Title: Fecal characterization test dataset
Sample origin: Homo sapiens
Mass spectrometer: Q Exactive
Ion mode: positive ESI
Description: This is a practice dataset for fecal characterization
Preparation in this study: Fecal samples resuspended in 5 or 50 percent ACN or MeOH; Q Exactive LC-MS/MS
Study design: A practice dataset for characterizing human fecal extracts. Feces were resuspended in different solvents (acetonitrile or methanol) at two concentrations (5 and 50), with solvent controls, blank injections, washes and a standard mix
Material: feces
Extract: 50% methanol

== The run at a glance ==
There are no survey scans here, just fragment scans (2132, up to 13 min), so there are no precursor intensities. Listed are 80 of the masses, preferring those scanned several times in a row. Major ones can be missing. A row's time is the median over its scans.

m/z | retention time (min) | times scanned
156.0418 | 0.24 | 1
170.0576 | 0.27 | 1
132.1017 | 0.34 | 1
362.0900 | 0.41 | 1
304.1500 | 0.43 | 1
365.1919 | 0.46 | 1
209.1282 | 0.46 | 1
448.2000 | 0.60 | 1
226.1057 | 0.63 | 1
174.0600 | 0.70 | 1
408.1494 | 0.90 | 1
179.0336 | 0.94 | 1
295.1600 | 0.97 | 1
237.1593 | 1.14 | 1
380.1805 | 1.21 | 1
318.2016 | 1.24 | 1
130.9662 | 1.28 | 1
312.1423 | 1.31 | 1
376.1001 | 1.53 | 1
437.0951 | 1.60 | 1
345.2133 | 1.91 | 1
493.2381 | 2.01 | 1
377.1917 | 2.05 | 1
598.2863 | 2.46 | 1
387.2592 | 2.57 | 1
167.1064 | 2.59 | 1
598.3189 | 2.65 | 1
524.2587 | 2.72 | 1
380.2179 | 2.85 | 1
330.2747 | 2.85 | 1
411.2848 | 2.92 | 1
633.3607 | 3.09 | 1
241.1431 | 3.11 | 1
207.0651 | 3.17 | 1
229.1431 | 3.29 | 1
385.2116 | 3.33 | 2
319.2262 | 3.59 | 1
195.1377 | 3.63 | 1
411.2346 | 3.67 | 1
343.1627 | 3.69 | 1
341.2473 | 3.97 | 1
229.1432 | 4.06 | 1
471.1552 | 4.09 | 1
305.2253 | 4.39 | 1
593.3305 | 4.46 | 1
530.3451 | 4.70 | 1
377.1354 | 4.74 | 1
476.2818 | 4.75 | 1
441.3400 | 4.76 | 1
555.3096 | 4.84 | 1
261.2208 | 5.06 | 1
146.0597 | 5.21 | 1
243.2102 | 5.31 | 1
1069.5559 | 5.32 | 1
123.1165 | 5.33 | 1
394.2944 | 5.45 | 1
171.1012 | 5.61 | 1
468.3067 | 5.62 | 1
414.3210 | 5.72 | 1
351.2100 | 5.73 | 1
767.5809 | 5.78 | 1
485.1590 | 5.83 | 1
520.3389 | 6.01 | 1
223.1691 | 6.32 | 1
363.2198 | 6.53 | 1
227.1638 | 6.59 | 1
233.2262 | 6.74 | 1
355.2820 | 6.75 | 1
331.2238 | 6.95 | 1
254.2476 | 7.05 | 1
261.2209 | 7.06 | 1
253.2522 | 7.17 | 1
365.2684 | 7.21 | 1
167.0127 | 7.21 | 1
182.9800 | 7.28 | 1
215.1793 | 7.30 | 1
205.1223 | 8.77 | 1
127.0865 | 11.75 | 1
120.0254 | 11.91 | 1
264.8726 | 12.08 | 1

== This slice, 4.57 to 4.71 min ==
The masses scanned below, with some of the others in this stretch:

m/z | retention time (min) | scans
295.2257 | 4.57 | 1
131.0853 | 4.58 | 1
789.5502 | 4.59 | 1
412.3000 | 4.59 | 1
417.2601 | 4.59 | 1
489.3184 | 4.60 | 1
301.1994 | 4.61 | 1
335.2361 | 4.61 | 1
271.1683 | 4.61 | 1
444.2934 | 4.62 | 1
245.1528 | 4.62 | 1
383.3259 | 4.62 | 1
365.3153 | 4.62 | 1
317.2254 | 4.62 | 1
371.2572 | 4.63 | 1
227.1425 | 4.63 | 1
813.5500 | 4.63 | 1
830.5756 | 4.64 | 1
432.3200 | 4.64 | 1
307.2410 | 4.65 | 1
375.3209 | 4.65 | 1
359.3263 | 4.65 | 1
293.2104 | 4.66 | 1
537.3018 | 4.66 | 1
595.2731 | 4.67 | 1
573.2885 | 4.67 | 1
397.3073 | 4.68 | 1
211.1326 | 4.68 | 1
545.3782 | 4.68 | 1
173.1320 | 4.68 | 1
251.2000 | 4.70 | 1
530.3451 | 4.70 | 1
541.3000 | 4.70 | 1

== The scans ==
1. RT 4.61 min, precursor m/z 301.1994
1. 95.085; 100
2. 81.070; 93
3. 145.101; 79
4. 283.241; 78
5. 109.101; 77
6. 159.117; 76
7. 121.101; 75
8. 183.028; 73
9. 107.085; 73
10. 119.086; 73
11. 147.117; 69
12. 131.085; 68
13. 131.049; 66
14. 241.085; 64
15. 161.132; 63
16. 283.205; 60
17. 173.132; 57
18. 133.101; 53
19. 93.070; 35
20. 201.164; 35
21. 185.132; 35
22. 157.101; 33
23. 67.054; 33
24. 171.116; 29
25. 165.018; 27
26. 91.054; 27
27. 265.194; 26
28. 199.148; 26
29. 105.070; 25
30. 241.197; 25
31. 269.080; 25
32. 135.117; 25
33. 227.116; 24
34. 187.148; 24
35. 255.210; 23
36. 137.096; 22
Tentative composition C16H29O5+. This scan alone may not settle the call. Confidence 0.71.
Assigned peaks: m/z 67.054 C5H7+; m/z 81.070 C6H9+; m/z 91.054 C7H7+; m/z 93.070 C7H9+; m/z 95.085 C7H11+; m/z 105.070 C8H9+; m/z 107.085 C8H11+; m/z 109.101 C8H13+; m/z 119.086 C9H11+; m/z 121.101 C9H13+; m/z 131.049 C9H7O+; m/z 131.085 C10H11+; m/z 133.101 C10H13+; m/z 135.117 C10H15+; m/z 137.096 C9H13O+; m/z 145.101 C11H13+; m/z 147.117 C11H15+; m/z 157.101 C12H13+; m/z 159.117 C12H15+; m/z 161.132 C12H17+; m/z 171.116 C13H15+; m/z 173.132 C13H17+; m/z 185.132 C14H17+; m/z 187.148 C14H19+; m/z 199.148 C15H19+; m/z 201.164 C15H21+

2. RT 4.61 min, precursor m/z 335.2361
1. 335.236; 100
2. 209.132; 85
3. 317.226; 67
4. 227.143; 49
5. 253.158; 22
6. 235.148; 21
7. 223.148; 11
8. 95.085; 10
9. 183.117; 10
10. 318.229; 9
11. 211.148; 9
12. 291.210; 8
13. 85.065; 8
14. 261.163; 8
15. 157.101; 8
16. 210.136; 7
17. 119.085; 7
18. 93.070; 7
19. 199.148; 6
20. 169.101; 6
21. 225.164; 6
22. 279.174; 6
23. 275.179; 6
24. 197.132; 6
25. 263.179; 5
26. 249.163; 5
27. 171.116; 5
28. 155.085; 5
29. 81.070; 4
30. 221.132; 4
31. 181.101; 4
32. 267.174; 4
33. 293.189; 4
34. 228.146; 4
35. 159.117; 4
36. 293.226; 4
Tentative composition C24H31O+. Possibly formed in the source. Confidence 0.85.
Assigned peaks: m/z 81.070 C6H9+; m/z 85.065 C5H9O+; m/z 93.070 C7H9+; m/z 95.085 C7H11+; m/z 119.085 C9H11+; m/z 155.085 C12H11+; m/z 157.101 C12H13+; m/z 159.117 C12H15+; m/z 169.101 C13H13+; m/z 171.116 C13H15+; m/z 181.101 C14H13+; m/z 183.117 C14H15+; m/z 197.132 C15H17+; m/z 199.148 C15H19+; m/z 209.132 C16H17+; m/z 211.148 C16H19+; m/z 221.132 C17H17+; m/z 223.148 C17H19+; m/z 225.164 C17H21+; m/z 227.143 C16H19O+; m/z 235.148 C18H19+; m/z 249.163 C19H21+ (loss of C5H10O); m/z 253.158 C18H21O+ (loss of C6H10); m/z 261.163 C20H21+ (loss of C4H10O); m/z 263.179 C20H23+ (loss of C4H8O); m/z 267.174 C19H23O+ (loss of C5H8); m/z 275.179 C21H23+ (loss of C3H8O); m/z 279.174 C20H23O+ (loss of C4H8); m/z 291.210 C22H27+ (loss of C2H4O); m/z 293.189 C21H25O+ (loss of C3H6); m/z 293.226 C22H29+ (loss of C2H2O); m/z 317.226 C24H29+ (loss of H2O); m/z 335.236 precursor

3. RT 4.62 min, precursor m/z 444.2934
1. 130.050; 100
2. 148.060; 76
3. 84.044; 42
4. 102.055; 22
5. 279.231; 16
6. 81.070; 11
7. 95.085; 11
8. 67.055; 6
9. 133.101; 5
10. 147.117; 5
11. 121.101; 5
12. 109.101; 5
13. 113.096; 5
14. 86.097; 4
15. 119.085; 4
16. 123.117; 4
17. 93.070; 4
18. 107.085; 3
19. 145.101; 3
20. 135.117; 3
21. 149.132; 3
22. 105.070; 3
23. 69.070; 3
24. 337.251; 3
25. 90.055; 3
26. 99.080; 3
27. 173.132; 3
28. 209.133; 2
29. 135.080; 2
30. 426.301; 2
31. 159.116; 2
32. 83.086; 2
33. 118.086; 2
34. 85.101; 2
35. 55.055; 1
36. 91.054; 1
[M+H]+ of C23H41NO7; a weak lead is 2-(17-carboxyheptadecanoylamino)pentanedioic acid, O=C(O)CCCCCCCCCCCCCCCCC(=O)NC(CCC(=O)O)C(=O)O or something close to it. Confidence 0.52. Class: Carboxylic acids and derivatives.
Assigned peaks: m/z 67.055 C5H7+; m/z 81.070 C6H9+; m/z 84.044 C4H6NO+; m/z 95.085 C7H11+; m/z 102.055 C4H8NO2+; m/z 109.101 C8H13+; m/z 113.096 C7H13O+; m/z 121.101 C9H13+; m/z 130.050 C5H8NO3+; m/z 133.101 C10H13+; m/z 147.117 C11H15+; m/z 148.060 C5H10NO4+; m/z 279.231 C18H31O2+
Structure candidates for C23H41NO7 [M+H]+, most likely first: 2-(17-carboxyheptadecanoylamino)pentanedioic acid, O=C(O)CCCCCCCCCCCCCCCCC(=O)NC(CCC(=O)O)C(=O)O, p=17%; O=C(O)CCC(NC(=O)CCCCCCCC1OC1CCCCCCCCO)C(=O)O (in silico), p=5%; CCCCCCC(O)CC1OC1CCCCCCCC(=O)NC(CCC(=O)O)C(=O)O (in silico), p=4%; not listed, p=74%

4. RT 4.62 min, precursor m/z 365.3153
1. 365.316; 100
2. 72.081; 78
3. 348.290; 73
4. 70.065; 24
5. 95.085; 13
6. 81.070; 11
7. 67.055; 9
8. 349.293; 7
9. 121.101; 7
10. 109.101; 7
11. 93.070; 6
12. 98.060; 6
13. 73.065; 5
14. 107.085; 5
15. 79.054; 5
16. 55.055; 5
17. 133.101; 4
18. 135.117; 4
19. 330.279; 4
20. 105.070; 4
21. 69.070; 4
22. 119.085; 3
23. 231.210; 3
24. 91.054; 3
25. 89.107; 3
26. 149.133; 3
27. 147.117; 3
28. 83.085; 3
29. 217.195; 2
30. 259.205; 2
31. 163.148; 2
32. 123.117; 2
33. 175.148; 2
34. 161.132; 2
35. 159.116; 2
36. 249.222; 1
Ion formula C22H41N2O2+; adduct and structure open. Confidence 0.99.
Assigned peaks: m/z 55.055 C4H7+; m/z 67.055 C5H7+; m/z 69.070 C5H9+; m/z 70.065 C4H8N+; m/z 72.081 C4H10N+; m/z 73.065 C4H9O+; m/z 79.054 C6H7+; m/z 81.070 C6H9+; m/z 91.054 C7H7+; m/z 93.070 C7H9+; m/z 95.085 C7H11+; m/z 98.060 C5H8NO+; m/z 105.070 C8H9+; m/z 107.085 C8H11+; m/z 109.101 C8H13+; m/z 119.085 C9H11+; m/z 121.101 C9H13+; m/z 133.101 C10H13+; m/z 135.117 C10H15+; m/z 231.210 C17H27+; m/z 330.279 C22H36NO+ (loss of H2O + NH3); m/z 348.290 C22H38NO2+ (loss of NH3); m/z 365.316 precursor

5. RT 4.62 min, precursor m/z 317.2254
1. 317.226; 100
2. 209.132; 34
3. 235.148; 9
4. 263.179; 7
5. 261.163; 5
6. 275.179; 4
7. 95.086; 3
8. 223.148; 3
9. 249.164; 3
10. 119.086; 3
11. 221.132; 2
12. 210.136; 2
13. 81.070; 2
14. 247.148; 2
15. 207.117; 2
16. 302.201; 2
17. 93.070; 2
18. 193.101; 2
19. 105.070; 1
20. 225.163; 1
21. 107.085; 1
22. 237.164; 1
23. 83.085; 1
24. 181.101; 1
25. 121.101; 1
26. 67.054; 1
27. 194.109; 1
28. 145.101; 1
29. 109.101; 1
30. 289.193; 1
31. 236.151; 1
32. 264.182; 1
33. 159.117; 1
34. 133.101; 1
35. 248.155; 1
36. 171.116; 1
Tentative composition C24H29+. Confidence 0.52.
Assigned peaks: m/z 81.070 C6H9+; m/z 93.070 C7H9+; m/z 95.086 C7H11+; m/z 105.070 C8H9+; m/z 107.085 C8H11+; m/z 119.086 C9H11+; m/z 193.101 C15H13+; m/z 207.117 C16H15+; m/z 209.132 C16H17+; m/z 221.132 C17H17+ (loss of C7H12); m/z 223.148 C17H19+ (loss of C7H10); m/z 225.163 C17H21+ (loss of C7H8); m/z 235.148 C18H19+ (loss of C6H10); m/z 247.148 C19H19+ (loss of C5H10); m/z 249.164 C19H21+ (loss of C5H8); m/z 261.163 C20H21+ (loss of C4H8); m/z 263.179 C20H23+ (loss of C4H6); m/z 275.179 C21H23+ (loss of C3H6); m/z 317.226 precursor

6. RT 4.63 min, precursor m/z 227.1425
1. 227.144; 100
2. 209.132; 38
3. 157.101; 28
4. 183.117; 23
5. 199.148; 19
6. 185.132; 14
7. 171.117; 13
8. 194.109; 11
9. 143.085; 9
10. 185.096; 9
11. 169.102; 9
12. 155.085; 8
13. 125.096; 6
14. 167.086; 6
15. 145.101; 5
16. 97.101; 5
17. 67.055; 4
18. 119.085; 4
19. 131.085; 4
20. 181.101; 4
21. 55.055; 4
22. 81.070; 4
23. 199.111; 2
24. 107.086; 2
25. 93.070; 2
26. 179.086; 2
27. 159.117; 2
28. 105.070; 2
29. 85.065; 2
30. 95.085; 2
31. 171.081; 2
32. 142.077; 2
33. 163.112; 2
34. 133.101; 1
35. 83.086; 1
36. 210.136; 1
Ion formula C16H19O+; adduct and structure open. Confidence 1.00.
Assigned peaks: m/z 55.055 C4H7+; m/z 67.055 C5H7+; m/z 81.070 C6H9+; m/z 85.065 C5H9O+; m/z 93.070 C7H9+; m/z 95.085 C7H11+; m/z 97.101 C7H13+; m/z 105.070 C8H9+; m/z 107.086 C8H11+; m/z 119.085 C9H11+; m/z 125.096 C8H13O+; m/z 131.085 C10H11+ (loss of C6H8O); m/z 143.085 C11H11+ (loss of C5H8O); m/z 145.101 C11H13+ (loss of C5H6O); m/z 155.085 C12H11+ (loss of C4H8O); m/z 157.101 C12H13+ (loss of C4H6O); m/z 159.117 C12H15+ (loss of C4H4O); m/z 163.112 C11H15O+ (loss of C5H4); m/z 167.086 C13H11+ (loss of C3H8O); m/z 169.102 C13H13+ (loss of C3H6O); m/z 171.081 C12H11O+ (loss of C4H8); m/z 171.117 C13H15+ (loss of C3H4O); m/z 179.086 C14H11+; m/z 181.101 C14H13+ (loss of C2H6O); m/z 183.117 C14H15+ (loss of C2H4O); m/z 185.096 C13H13O+ (loss of C3H6); m/z 185.132 C14H17+ (loss of C2H2O); m/z 194.109 C15H14+•; m/z 199.111 C14H15O+ (loss of C2H4); m/z 199.148 C15H19+ (loss of CO); m/z 209.132 C16H17+ (loss of H2O); m/z 227.144 precursor

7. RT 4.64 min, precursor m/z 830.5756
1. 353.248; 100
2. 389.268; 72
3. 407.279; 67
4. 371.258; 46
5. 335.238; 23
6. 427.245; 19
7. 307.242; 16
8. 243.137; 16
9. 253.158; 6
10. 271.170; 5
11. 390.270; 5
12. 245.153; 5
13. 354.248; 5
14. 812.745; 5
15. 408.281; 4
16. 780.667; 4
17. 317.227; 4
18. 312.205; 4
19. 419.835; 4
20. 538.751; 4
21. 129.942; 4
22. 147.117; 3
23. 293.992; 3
[2M+NH4]+ of C24H38O5; a weak lead is 3-Dehydrocholic acid, CC(CCC(=O)O)C1CCC2C3C(O)CC4CC(=O)CCC4(C)C3CC(O)C12C or something close to it. Another ion of the same compound would help confirm this. Confidence 0.60.
Assigned peaks: m/z 243.137 C16H19O2+; m/z 245.153 C16H21O2+; m/z 253.158 C18H21O+; m/z 271.170 C18H23O2+; m/z 307.242 C23H31+; m/z 317.227 C24H29+; m/z 335.238 C24H31O+; m/z 353.248 C24H33O2+; m/z 371.258 C24H35O3+; m/z 389.268 C24H37O4+; m/z 407.279 C24H39O5+

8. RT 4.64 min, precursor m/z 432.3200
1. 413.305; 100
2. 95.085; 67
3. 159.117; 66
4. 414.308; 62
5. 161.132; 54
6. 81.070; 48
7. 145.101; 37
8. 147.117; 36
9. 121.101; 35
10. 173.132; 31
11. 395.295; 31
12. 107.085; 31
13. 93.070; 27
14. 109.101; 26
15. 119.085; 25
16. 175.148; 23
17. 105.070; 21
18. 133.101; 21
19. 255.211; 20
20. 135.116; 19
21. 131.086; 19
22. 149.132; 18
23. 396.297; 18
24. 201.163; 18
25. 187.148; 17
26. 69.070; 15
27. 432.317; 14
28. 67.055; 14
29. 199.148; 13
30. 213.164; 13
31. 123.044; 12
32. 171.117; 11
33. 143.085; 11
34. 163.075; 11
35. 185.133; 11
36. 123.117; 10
Tentative composition C27H43O4+. The selected precursor is its M+1 isotope peak. Confidence 0.54.

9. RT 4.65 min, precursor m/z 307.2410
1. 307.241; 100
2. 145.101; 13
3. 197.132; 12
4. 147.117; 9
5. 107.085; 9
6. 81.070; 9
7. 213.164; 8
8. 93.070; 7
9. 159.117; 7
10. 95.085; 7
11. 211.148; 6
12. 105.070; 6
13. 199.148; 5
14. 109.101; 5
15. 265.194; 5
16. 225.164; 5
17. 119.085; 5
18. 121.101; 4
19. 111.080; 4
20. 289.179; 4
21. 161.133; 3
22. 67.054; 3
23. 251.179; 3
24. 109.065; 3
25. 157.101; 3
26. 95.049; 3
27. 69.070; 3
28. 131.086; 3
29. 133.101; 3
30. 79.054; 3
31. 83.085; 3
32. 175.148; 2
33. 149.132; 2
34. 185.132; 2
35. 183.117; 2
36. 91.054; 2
Tentative composition C23H31+. Another ion of the same compound would help confirm this. Confidence 0.81.
Assigned peaks: m/z 67.054 C5H7+; m/z 69.070 C5H9+; m/z 79.054 C6H7+; m/z 81.070 C6H9+; m/z 83.085 C6H11+; m/z 91.054 C7H7+; m/z 93.070 C7H9+; m/z 95.085 C7H11+; m/z 105.070 C8H9+; m/z 107.085 C8H11+; m/z 109.101 C8H13+; m/z 119.085 C9H11+; m/z 121.101 C9H13+; m/z 131.086 C10H11+; m/z 133.101 C10H13+; m/z 145.101 C11H13+; m/z 147.117 C11H15+; m/z 149.132 C11H17+; m/z 157.101 C12H13+; m/z 159.117 C12H15+; m/z 161.133 C12H17+; m/z 175.148 C13H19+; m/z 183.117 C14H15+; m/z 185.132 C14H17+; m/z 197.132 C15H17+; m/z 199.148 C15H19+; m/z 211.148 C16H19+ (loss of C7H12); m/z 213.164 C16H21+ (loss of C7H10); m/z 225.164 C17H21+ (loss of C6H10); m/z 251.179 C19H23+ (loss of C4H8); m/z 265.194 C20H25+ (loss of C3H6); m/z 307.241 precursor

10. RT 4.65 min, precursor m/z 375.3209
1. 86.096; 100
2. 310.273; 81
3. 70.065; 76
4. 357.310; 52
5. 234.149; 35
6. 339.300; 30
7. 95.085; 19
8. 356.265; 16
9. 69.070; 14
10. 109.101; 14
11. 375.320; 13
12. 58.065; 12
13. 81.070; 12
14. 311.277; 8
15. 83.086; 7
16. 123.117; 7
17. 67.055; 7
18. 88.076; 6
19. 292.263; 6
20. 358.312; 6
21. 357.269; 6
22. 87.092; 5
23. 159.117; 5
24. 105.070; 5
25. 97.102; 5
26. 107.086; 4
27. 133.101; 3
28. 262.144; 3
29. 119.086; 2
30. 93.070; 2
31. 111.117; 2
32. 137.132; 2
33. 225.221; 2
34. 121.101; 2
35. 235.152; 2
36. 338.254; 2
Ion formula C20H43N2O4+; adduct and structure open. Confidence 0.94.
Assigned peaks: m/z 58.065 C3H8N+; m/z 67.055 C5H7+; m/z 69.070 C5H9+; m/z 70.065 C4H8N+; m/z 81.070 C6H9+; m/z 83.086 C6H11+; m/z 86.096 C5H12N+; m/z 87.092 C4H11N2+; m/z 88.076 C4H10NO+; m/z 95.085 C7H11+; m/z 97.102 C7H13+; m/z 105.070 C8H9+; m/z 107.086 C8H11+; m/z 109.101 C8H13+; m/z 123.117 C9H15+; m/z 159.117 C12H15+; m/z 292.263 C19H34NO+; m/z 310.273 C19H36NO2+; m/z 339.300 C20H39N2O2+ (loss of 2 H2O); m/z 357.310 C20H41N2O3+ (loss of H2O); m/z 375.320 precursor

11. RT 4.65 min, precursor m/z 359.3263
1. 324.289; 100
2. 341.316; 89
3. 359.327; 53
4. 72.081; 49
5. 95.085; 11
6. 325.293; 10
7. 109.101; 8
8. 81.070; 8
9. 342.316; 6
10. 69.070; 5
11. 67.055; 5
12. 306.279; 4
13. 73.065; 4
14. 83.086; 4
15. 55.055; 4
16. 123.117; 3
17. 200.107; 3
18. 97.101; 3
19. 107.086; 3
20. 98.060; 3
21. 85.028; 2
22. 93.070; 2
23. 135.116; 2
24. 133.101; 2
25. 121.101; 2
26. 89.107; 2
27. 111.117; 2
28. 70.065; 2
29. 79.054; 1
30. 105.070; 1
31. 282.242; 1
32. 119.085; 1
Ion C20H43N2O3+, likely [M+H]+ of C20H42N2O3; structure open. Confidence 1.00.
Assigned peaks: m/z 67.055 C5H7+; m/z 69.070 C5H9+; m/z 72.081 C4H10N+; m/z 73.065 C4H9O+; m/z 81.070 C6H9+; m/z 83.086 C6H11+; m/z 95.085 C7H11+; m/z 109.101 C8H13+; m/z 306.279 C20H36NO+ (loss of 2 H2O + NH3); m/z 324.289 C20H38NO2+ (loss of H2O + NH3); m/z 341.316 C20H41N2O2+ (loss of H2O); m/z 359.327 precursor
Structure candidates for C20H42N2O3 [M+H]+, most likely first: NCCCCNC(=O)CCCCCCCCC(O)CCCCCCO (in silico), p=9%; NCCCCNC(=O)CCCCCCCC(O)CCCCCCCO (in silico), p=7%; not listed, p=84%

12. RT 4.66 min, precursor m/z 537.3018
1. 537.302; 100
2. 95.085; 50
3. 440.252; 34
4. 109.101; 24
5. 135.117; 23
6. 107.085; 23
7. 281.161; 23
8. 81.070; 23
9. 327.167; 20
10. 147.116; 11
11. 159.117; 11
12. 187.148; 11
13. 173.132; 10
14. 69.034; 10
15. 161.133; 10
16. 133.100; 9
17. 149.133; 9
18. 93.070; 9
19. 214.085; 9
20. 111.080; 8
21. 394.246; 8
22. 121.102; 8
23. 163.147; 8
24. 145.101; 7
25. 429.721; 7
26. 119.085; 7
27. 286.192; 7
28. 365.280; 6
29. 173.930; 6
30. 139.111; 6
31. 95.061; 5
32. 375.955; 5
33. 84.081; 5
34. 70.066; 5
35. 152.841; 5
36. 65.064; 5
Ion C28H42N4NaO5+, likely [M+Na]+ of C28H42N4O5; structure open. Another ion of the same compound would help confirm this. Confidence 0.72.
Assigned peaks: m/z 69.034 C4H5O+; m/z 70.066 C4H8N+; m/z 81.070 C6H9+; m/z 84.081 C5H10N+; m/z 93.070 C7H9+; m/z 95.061 C5H7N2+; m/z 95.085 C7H11+; m/z 107.085 C8H11+; m/z 109.101 C8H13+; m/z 111.080 C7H11O+; m/z 119.085 C9H11+; m/z 121.102 C9H13+; m/z 133.100 C10H13+; m/z 135.117 C10H15+; m/z 139.111 C9H15O+; m/z 145.101 C11H13+; m/z 147.116 C11H15+; m/z 149.133 C11H17+; m/z 159.117 C12H15+; m/z 161.133 C12H17+; m/z 173.132 C13H17+; m/z 187.148 C14H19+; m/z 286.192 C17H24N3O+; m/z 365.280 C21H37N2O3+; m/z 394.246 C22H33N3NaO2+; m/z 440.252 C23H35N3NaO4+ (loss of C5H7NO); m/z 537.302 precursor

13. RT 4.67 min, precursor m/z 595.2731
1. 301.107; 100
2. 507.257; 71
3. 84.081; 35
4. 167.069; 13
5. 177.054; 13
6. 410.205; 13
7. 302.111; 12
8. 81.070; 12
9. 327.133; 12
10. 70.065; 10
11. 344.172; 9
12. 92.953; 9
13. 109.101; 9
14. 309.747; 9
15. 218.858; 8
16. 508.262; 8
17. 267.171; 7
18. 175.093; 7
Low-mass fragments fit 109.101 C8H13+, 84.081 C5H10N+, 81.070 C6H9+, 70.065 C4H8N+.

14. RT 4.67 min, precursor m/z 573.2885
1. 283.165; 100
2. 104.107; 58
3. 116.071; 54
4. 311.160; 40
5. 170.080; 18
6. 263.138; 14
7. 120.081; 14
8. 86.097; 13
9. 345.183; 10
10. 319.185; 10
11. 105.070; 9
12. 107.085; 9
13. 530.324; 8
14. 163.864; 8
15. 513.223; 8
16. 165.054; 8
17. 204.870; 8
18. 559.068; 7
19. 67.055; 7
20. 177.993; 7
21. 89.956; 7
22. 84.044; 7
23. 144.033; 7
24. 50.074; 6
Low-mass fragments fit 120.081 C8H10N+, 116.071 C5H10NO2+, 107.085 C8H11+, 105.070 C8H9+, 104.107 C5H14NO+, 86.097 C5H12N+, 84.044 C4H6NO+, 67.055 C5H7+.

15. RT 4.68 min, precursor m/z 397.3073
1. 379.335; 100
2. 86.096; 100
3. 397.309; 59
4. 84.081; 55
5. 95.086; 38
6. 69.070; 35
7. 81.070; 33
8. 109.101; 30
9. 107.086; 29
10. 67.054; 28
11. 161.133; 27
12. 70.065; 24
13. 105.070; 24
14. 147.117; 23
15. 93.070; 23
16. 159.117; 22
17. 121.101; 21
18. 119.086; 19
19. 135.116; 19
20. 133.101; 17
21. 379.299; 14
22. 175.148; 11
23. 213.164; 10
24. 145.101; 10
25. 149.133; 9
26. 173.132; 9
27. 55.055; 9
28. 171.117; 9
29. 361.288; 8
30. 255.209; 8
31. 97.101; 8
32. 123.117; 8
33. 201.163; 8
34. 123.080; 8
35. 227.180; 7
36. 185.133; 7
Low-mass fragments fit 173.132 C13H17+, 171.117 C13H15+, 161.133 C12H17+, 159.117 C12H15+, 149.133 C11H17+, 147.117 C11H15+, 145.101 C11H13+, 135.116 C10H15+, 133.101 C10H13+, 123.117 C9H15+, 123.080 C8H11O+, 121.101 C9H13+, 119.086 C9H11+, 109.101 C8H13+, 107.086 C8H11+, 105.070 C8H9+, 97.101 C7H13+, 95.086 C7H11+, 93.070 C7H9+, 86.096 C5H12N+, 84.081 C5H10N+, 81.070 C6H9+, 70.065 C4H8N+, 69.070 C5H9+, 67.054 C5H7+, 55.055 C4H7+.

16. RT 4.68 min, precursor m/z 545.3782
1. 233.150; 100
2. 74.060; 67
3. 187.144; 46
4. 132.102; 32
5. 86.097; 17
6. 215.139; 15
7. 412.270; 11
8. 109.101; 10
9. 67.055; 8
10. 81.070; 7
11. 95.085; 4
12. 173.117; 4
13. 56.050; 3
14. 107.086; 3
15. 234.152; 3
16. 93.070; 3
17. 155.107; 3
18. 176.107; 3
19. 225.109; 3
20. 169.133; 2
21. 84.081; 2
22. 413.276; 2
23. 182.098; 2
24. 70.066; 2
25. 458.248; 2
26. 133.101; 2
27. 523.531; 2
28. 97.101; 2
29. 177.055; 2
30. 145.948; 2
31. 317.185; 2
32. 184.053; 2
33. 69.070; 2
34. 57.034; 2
Ion C28H53N2O8+, likely [M+H]+ of C28H52N2O8; structure open. Confidence 0.85. Class: Carboxylic acids and derivatives.
Assigned peaks: m/z 67.055 C5H7+; m/z 74.060 C3H8NO+; m/z 81.070 C6H9+; m/z 86.097 C5H12N+; m/z 109.101 C8H13+; m/z 132.102 C6H14NO2+; m/z 187.144 C9H19N2O2+; m/z 215.139 C10H19N2O3+; m/z 233.150 C10H21N2O4+; m/z 412.270 C22H38NO6+

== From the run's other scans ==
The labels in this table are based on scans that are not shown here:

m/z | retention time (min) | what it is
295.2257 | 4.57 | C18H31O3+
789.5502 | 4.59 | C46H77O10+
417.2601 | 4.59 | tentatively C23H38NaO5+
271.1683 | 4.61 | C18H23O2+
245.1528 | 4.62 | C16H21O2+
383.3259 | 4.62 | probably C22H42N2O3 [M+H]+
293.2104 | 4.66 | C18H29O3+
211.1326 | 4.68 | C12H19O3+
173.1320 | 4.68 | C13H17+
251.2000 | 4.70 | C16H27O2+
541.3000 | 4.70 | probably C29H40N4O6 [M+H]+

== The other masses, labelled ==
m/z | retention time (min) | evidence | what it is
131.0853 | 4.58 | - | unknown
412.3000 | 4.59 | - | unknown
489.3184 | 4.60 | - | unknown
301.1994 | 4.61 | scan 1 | tentatively C16H29O5+
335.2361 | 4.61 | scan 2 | tentatively C24H31O+
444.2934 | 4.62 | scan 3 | tentatively 2-(17-carboxyheptadecanoylamino)pentanedioic acid or an isomer, C23H41NO7 [M+H]+
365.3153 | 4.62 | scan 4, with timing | probably [M+H-H2O]+ of the molecule that gives 383.3259 (C22H42N2O3)
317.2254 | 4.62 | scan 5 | tentatively C24H29+
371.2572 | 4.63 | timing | probably [M+H-2H2O]+ of the molecule that gives 830.5756 (tentatively 3-Dehydrocholic acid or an isomer)
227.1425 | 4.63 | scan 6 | C16H19O+
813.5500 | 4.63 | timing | probably [2M+H]+ of the molecule that gives 830.5756 (tentatively 3-Dehydrocholic acid or an isomer)
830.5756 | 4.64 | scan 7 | tentatively 3-Dehydrocholic acid or an isomer, C24H38O5 [2M+NH4]+
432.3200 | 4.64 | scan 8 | perhaps an isotope peak of C27H43O4+
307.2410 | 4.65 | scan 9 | tentatively C23H31+
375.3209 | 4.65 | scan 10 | C20H43N2O4+
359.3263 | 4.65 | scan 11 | probably C20H42N2O3 [M+H]+
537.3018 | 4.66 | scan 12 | probably C28H42N4O5 [M+Na]+
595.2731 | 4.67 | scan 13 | unknown
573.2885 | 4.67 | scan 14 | unknown
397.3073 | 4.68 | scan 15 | unknown
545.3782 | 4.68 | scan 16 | probably C28H52N2O8 [M+H]+
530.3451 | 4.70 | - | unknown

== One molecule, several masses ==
- At 4.62 min, 2 masses probably come from one molecule, C22H42N2O3: 383.3259 [M+H]+ and 365.3153 [M+H-H2O]+.
- At 4.64 min, 3 masses probably come from one molecule, tentatively 3-Dehydrocholic acid or an isomer (C24H38O5): 830.5756 [2M+NH4]+, 371.2572 [M+H-2H2O]+ and 813.5500 [2M+H]+.